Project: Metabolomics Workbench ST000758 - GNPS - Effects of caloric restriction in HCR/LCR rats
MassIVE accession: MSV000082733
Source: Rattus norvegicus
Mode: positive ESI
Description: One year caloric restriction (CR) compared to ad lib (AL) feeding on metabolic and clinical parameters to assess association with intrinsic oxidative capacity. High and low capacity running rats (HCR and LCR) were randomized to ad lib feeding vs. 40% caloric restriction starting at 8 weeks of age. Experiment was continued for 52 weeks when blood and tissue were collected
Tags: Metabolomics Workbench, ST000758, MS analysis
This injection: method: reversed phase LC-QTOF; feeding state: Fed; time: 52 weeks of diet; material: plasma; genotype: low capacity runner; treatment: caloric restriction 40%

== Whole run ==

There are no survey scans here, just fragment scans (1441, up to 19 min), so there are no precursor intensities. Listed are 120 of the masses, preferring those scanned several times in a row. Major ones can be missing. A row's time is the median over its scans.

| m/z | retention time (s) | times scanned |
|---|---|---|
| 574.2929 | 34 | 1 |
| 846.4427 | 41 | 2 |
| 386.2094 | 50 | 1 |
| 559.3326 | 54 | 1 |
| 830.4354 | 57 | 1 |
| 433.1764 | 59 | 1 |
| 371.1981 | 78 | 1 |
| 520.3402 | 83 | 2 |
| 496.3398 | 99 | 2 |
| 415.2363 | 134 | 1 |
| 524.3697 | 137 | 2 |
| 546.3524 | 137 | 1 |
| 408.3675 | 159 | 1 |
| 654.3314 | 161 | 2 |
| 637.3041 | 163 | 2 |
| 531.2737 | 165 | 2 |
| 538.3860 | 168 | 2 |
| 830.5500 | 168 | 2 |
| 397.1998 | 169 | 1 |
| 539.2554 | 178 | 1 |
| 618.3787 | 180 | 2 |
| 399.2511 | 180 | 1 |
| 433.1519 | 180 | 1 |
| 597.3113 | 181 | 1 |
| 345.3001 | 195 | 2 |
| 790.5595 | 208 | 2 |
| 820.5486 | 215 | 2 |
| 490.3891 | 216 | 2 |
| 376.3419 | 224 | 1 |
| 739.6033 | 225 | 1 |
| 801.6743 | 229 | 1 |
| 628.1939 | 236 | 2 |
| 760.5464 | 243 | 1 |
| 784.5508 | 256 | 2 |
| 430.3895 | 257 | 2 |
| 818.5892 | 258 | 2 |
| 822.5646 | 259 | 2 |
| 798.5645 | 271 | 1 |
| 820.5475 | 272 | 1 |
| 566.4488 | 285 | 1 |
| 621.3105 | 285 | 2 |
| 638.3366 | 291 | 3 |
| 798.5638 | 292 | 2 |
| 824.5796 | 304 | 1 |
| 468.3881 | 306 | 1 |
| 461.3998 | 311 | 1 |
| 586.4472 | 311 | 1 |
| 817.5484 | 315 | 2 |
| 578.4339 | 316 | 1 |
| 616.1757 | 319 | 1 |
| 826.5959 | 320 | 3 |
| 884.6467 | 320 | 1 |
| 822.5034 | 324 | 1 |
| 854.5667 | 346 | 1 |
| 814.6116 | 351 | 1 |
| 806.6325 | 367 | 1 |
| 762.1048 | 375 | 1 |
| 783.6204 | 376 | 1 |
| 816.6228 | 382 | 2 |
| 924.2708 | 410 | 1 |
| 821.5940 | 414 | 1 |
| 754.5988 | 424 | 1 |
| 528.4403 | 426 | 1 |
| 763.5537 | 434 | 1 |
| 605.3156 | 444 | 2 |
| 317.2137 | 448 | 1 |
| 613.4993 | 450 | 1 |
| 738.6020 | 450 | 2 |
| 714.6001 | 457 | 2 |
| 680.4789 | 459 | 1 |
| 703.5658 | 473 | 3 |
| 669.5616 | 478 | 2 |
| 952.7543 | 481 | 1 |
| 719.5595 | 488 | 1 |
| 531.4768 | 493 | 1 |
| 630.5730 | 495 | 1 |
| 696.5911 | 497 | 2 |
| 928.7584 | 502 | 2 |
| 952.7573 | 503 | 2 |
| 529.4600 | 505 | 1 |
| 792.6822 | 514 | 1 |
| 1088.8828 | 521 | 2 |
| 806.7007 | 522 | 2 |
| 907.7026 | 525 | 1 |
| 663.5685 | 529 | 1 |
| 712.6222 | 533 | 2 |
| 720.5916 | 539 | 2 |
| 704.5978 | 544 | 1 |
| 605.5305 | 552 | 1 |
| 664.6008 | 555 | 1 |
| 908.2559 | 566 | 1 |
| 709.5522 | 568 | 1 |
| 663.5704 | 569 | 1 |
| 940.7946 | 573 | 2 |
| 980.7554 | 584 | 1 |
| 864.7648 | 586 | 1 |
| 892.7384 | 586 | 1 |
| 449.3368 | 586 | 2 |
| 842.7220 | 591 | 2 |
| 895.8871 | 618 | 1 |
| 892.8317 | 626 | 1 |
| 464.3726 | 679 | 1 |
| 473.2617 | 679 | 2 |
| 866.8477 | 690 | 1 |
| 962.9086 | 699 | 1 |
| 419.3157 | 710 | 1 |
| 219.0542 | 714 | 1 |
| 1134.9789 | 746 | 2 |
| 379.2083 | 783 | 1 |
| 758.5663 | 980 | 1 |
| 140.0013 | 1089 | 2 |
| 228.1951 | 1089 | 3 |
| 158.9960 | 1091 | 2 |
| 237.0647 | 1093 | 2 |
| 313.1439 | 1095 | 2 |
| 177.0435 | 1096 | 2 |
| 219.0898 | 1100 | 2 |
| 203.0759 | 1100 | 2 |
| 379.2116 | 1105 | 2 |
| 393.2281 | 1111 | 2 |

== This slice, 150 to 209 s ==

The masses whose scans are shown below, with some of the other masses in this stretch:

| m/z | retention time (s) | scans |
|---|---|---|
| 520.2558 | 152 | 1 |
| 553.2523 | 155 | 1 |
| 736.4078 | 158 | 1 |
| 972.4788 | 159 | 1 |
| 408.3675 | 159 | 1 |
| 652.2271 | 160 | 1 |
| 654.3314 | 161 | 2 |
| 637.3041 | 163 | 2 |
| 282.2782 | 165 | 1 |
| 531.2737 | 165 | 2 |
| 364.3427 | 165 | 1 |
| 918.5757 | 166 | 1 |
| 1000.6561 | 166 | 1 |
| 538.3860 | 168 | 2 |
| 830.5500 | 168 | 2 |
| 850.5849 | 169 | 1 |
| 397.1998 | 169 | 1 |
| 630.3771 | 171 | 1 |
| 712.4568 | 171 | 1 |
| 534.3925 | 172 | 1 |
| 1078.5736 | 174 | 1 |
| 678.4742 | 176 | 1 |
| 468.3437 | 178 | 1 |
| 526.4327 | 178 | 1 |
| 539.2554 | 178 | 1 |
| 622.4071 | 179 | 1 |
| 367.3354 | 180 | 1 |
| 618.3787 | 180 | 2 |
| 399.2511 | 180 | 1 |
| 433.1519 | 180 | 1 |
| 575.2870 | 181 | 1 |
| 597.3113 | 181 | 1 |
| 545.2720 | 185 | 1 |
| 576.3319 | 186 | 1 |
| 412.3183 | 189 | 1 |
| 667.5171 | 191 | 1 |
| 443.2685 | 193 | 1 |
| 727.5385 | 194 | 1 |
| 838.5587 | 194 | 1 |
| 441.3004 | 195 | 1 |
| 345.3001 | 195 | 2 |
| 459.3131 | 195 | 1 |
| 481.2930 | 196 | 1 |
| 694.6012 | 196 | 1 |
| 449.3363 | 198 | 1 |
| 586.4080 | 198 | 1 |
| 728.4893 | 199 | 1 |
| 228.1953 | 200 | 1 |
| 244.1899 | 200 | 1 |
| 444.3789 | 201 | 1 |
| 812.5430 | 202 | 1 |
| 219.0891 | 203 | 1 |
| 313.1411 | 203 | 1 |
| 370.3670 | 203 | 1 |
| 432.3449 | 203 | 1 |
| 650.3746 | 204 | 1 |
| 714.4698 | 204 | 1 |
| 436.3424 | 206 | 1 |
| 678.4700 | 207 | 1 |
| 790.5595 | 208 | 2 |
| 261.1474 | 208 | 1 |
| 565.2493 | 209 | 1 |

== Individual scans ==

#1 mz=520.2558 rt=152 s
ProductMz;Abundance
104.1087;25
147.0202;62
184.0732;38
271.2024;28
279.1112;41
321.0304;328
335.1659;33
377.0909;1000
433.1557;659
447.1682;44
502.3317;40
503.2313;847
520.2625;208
Losses from the precursor: NH3 to 503.2313.

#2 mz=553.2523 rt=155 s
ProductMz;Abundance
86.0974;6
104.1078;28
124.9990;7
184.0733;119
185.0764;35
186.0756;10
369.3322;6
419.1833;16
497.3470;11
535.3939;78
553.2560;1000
Fragments with one fitting formula: 104.1078 C5H14NO+, 86.0974 C5H12N+.

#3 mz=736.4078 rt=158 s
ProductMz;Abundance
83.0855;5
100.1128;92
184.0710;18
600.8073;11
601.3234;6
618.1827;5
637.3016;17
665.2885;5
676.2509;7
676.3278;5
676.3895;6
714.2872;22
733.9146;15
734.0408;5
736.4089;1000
Fragments with one fitting formula: 100.1128 C6H14N+, 83.0855 C6H11+.

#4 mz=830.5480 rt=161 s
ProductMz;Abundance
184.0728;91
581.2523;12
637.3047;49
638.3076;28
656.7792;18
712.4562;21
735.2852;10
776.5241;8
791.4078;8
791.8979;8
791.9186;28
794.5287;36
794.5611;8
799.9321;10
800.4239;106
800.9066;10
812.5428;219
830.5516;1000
Losses from the precursor: H2O to 812.5428, 2 H2O to 794.5287.

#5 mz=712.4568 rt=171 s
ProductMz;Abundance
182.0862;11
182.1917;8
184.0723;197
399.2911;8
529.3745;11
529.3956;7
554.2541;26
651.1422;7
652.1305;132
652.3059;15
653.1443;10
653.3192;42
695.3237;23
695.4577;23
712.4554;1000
Tentative composition C38H67NO9P+. This scan alone may not settle the call.

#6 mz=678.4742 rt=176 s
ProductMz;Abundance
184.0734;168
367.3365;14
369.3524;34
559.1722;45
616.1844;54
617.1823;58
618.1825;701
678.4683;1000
Tentative composition C35H69NO9P+.

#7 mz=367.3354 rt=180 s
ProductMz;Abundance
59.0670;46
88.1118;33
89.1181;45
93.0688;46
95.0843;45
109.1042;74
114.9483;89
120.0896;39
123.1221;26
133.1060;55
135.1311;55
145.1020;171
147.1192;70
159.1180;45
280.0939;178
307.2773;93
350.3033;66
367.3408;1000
Fragments with one fitting formula: 159.1180 C12H15+, 145.1020 C11H13+, 88.1118 C5H14N+.

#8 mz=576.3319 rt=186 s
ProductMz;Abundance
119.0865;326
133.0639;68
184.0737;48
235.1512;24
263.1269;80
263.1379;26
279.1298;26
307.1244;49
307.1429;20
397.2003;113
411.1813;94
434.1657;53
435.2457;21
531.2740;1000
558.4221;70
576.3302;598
Losses from the precursor: C2H7N to 531.2740. Fragments with one fitting formula: 119.0865 C9H11+.

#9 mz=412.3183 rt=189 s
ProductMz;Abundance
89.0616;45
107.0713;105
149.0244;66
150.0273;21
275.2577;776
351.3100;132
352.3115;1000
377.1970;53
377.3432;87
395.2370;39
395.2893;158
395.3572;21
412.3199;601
Tentative formulas, best first: C22H42N3O4+ 0.69. Top candidate: [M+H]+ of C22H41N3O4. Assuming C22H42N3O4+: assigned product ions: 395.2893 C22H39N2O4+, 149.0244 C8H5O3+, 107.0713 C4H11O3+.

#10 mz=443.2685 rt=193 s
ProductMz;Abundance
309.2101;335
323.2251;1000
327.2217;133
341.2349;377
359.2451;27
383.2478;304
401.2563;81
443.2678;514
Losses from the precursor: C2H4O2 to 383.2478. Tentative formulas, best first: C21H39N4O4S+ 0.11.

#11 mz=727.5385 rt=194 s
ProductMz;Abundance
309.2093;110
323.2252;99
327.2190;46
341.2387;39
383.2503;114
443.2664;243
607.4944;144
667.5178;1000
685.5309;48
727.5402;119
Losses from the precursor: C2H4O2 to 667.5178. Tentative formulas, best first: C40H76N2O7P+ 0.35.

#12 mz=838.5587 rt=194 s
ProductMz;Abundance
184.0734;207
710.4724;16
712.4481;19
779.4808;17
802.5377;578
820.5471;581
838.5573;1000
A weak lead: PC 38:6;O2, C46H80NO10P, [M+H]+. Estimated probability 0.51.
Peak assignments:
m/z 184.0734 C5H15NO4P+
m/z 802.5377 C46H77NO8P+ (2 H2O lost)
m/z 820.5471 C46H79NO9P+ (H2O lost)
m/z 838.5573 C46H81NO10P+ precursor

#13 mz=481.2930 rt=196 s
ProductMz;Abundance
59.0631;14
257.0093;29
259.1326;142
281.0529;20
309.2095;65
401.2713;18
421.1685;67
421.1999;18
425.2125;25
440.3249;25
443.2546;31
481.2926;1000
The ion is C28H42NaO5+. Another ion of the same compound would help confirm this.

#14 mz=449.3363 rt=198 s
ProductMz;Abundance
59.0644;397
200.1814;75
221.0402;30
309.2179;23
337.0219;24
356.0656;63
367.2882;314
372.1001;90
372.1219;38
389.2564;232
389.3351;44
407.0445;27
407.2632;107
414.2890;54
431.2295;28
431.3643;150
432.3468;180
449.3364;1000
Tentative composition C26H45N2O4+. Another ion of the same compound would help confirm this.

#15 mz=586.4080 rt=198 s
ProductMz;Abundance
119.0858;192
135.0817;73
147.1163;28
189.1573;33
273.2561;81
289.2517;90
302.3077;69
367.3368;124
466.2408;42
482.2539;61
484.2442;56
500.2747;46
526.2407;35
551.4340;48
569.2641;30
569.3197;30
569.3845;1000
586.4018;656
Losses from the precursor: NH3 to 569.3845. Tentative formulas, best first: C33H57NNaO6+ 0.63; C35H56NO6+ 0.26. Top candidate: [M+Na]+ of C33H57NO6. Assuming C33H57NNaO6+: fragment formulas: 569.3845 C33H54NaO6+, 302.3077 C18H40NO2+, 135.0817 C9H11O+, 119.0858 C9H11+.

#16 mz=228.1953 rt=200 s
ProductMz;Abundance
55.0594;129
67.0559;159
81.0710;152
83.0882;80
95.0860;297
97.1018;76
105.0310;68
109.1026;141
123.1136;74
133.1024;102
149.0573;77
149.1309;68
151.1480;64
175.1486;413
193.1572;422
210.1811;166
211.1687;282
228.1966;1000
The ion is C13H26NO2+.

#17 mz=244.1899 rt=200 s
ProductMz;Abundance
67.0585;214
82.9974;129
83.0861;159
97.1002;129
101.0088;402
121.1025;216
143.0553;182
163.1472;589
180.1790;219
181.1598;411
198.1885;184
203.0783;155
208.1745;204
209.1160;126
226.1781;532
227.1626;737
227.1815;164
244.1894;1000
Fragments with one fitting formula: 83.0861 C6H11+.

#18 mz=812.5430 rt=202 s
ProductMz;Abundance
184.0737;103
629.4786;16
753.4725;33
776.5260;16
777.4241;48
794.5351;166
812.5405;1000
Probably PC 36:5;O2, C44H78NO10P, as [M+H]+. Estimated probability 0.74.
Peak assignments:
m/z 184.0737 C5H15NO4P+
m/z 753.4725 C41H70O10P+ (C3H9N lost)
m/z 776.5260 C44H75NO8P+ (2 H2O lost)
m/z 794.5351 C44H77NO9P+ (H2O lost)
m/z 812.5405 C44H79NO10P+ precursor

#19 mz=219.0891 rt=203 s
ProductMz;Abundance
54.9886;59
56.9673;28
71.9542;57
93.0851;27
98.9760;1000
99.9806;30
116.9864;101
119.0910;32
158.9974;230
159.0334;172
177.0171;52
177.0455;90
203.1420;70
Likely metal adduct ion. Estimated probability 0.71.

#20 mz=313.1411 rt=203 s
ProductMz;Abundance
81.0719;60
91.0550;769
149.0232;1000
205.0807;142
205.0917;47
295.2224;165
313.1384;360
[M+H]+ of C19H20O4; probably Benzyl butyl phthalate, CCCCOC(=O)c1ccccc1C(=O)OCc1ccccc1 or a near isomer. Estimated probability 0.80. Likely class: Benzene and substituted derivatives.
Peak assignments:
m/z 91.0550 C7H7+
m/z 149.0232 C8H5O3+ (C11H16O lost)
Candidates for C19H20O4 [M+H]+, with the chance of each:
0.44 Benzyl butyl phthalate, CCCCOC(=O)c1ccccc1C(=O)OCc1ccccc1
0.56 something else

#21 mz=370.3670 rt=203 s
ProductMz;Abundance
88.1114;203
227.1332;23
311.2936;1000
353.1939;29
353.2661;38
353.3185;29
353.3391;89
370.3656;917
Losses from the precursor: C3H9N to 311.2936. Tentative formulas, best first: C23H48NO2+ 0.95. Top candidate: [M+H]+ of C23H47NO2. Assuming C23H48NO2+: fragments: 311.2936 C20H39O2+, 88.1114 C5H14N+.

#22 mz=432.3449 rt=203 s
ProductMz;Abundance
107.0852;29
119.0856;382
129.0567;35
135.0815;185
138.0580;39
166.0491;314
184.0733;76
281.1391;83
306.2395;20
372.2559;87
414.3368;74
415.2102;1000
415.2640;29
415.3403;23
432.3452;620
Fragments with one fitting formula: 135.0815 C9H11O+, 119.0856 C9H11+.

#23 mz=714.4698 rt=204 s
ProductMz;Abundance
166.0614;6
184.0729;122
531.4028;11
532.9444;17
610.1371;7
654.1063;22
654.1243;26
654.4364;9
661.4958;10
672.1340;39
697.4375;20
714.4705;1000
Tentative composition C38H69NO9P+.

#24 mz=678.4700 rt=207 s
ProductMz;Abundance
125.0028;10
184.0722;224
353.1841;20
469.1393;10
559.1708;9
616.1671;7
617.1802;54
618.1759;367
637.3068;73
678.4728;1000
Tentative composition C35H69NO9P+. This scan alone may not settle the call.

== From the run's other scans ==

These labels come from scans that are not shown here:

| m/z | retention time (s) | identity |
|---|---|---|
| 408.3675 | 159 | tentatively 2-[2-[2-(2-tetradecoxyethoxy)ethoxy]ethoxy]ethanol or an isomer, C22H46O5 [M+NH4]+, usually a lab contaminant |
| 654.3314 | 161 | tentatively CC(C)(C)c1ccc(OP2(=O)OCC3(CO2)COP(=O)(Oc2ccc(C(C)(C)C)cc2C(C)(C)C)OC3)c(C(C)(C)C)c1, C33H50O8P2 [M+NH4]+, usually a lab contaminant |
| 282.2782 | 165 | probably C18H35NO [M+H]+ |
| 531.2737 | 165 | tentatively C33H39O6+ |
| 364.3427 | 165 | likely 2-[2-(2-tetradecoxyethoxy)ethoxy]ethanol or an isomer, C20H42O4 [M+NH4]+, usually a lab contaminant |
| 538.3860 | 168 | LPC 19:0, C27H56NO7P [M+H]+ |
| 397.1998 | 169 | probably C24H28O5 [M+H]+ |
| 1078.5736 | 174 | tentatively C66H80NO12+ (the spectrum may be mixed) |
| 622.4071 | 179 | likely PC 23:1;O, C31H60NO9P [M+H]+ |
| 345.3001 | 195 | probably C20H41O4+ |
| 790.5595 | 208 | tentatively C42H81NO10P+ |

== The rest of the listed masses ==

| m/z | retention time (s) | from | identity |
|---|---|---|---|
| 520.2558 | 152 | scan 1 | unassigned |
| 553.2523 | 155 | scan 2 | unassigned |
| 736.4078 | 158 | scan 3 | unassigned |
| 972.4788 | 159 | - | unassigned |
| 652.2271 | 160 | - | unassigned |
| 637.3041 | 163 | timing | probably [M+H]+ of the molecule that gives 654.3314 (C33H50O8P2), usually a lab contaminant |
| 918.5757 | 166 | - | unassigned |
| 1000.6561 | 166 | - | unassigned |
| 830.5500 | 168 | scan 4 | unassigned |
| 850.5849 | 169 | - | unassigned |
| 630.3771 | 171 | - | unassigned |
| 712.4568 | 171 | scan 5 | tentatively C38H67NO9P+ |
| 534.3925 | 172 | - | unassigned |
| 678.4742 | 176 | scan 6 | tentatively C35H69NO9P+ |
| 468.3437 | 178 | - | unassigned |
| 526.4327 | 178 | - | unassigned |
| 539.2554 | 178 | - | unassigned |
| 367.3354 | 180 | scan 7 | unassigned |
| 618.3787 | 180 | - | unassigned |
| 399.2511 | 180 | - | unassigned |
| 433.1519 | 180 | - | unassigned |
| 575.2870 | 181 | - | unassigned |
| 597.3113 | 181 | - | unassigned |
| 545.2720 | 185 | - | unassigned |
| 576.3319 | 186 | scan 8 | unassigned |
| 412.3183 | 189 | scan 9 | unassigned |
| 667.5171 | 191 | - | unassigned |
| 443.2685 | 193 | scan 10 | unassigned |
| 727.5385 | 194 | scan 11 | unassigned |
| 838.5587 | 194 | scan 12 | tentatively PC 38:6;O2, C46H80NO10P [M+H]+ |
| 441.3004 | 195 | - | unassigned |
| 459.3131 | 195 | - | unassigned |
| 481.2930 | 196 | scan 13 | probably C28H42NaO5+ |
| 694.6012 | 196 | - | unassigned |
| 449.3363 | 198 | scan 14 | tentatively C26H45N2O4+ |
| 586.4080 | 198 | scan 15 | unassigned |
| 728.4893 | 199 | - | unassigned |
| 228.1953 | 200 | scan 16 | probably C13H26NO2+ |
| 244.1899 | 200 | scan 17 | unassigned |
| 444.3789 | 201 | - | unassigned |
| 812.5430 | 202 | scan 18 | likely PC 36:5;O2, C44H78NO10P [M+H]+ |
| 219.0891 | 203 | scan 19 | probably a metal adduct ion |
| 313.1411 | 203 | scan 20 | likely Benzyl butyl phthalate or an isomer, C19H20O4 [M+H]+, usually a lab contaminant |
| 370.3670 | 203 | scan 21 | unassigned |
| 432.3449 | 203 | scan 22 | unassigned |
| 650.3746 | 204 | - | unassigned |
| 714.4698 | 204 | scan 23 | tentatively C38H69NO9P+ |
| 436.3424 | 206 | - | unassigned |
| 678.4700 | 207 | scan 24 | tentatively C35H69NO9P+ |
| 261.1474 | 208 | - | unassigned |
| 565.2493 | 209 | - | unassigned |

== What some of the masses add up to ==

- At 161 s, 2 masses probably come from one molecule, tentatively CC(C)(C)c1ccc(OP2(=O)OCC3(CO2)COP(=O)(Oc2ccc(C(C)(C)C)cc2C(C)(C)C)OC3)c(C(C)(C)C)c1 (C33H50O8P2), usually a lab contaminant: 654.3314 [M+NH4]+ and 637.3041 [M+H]+.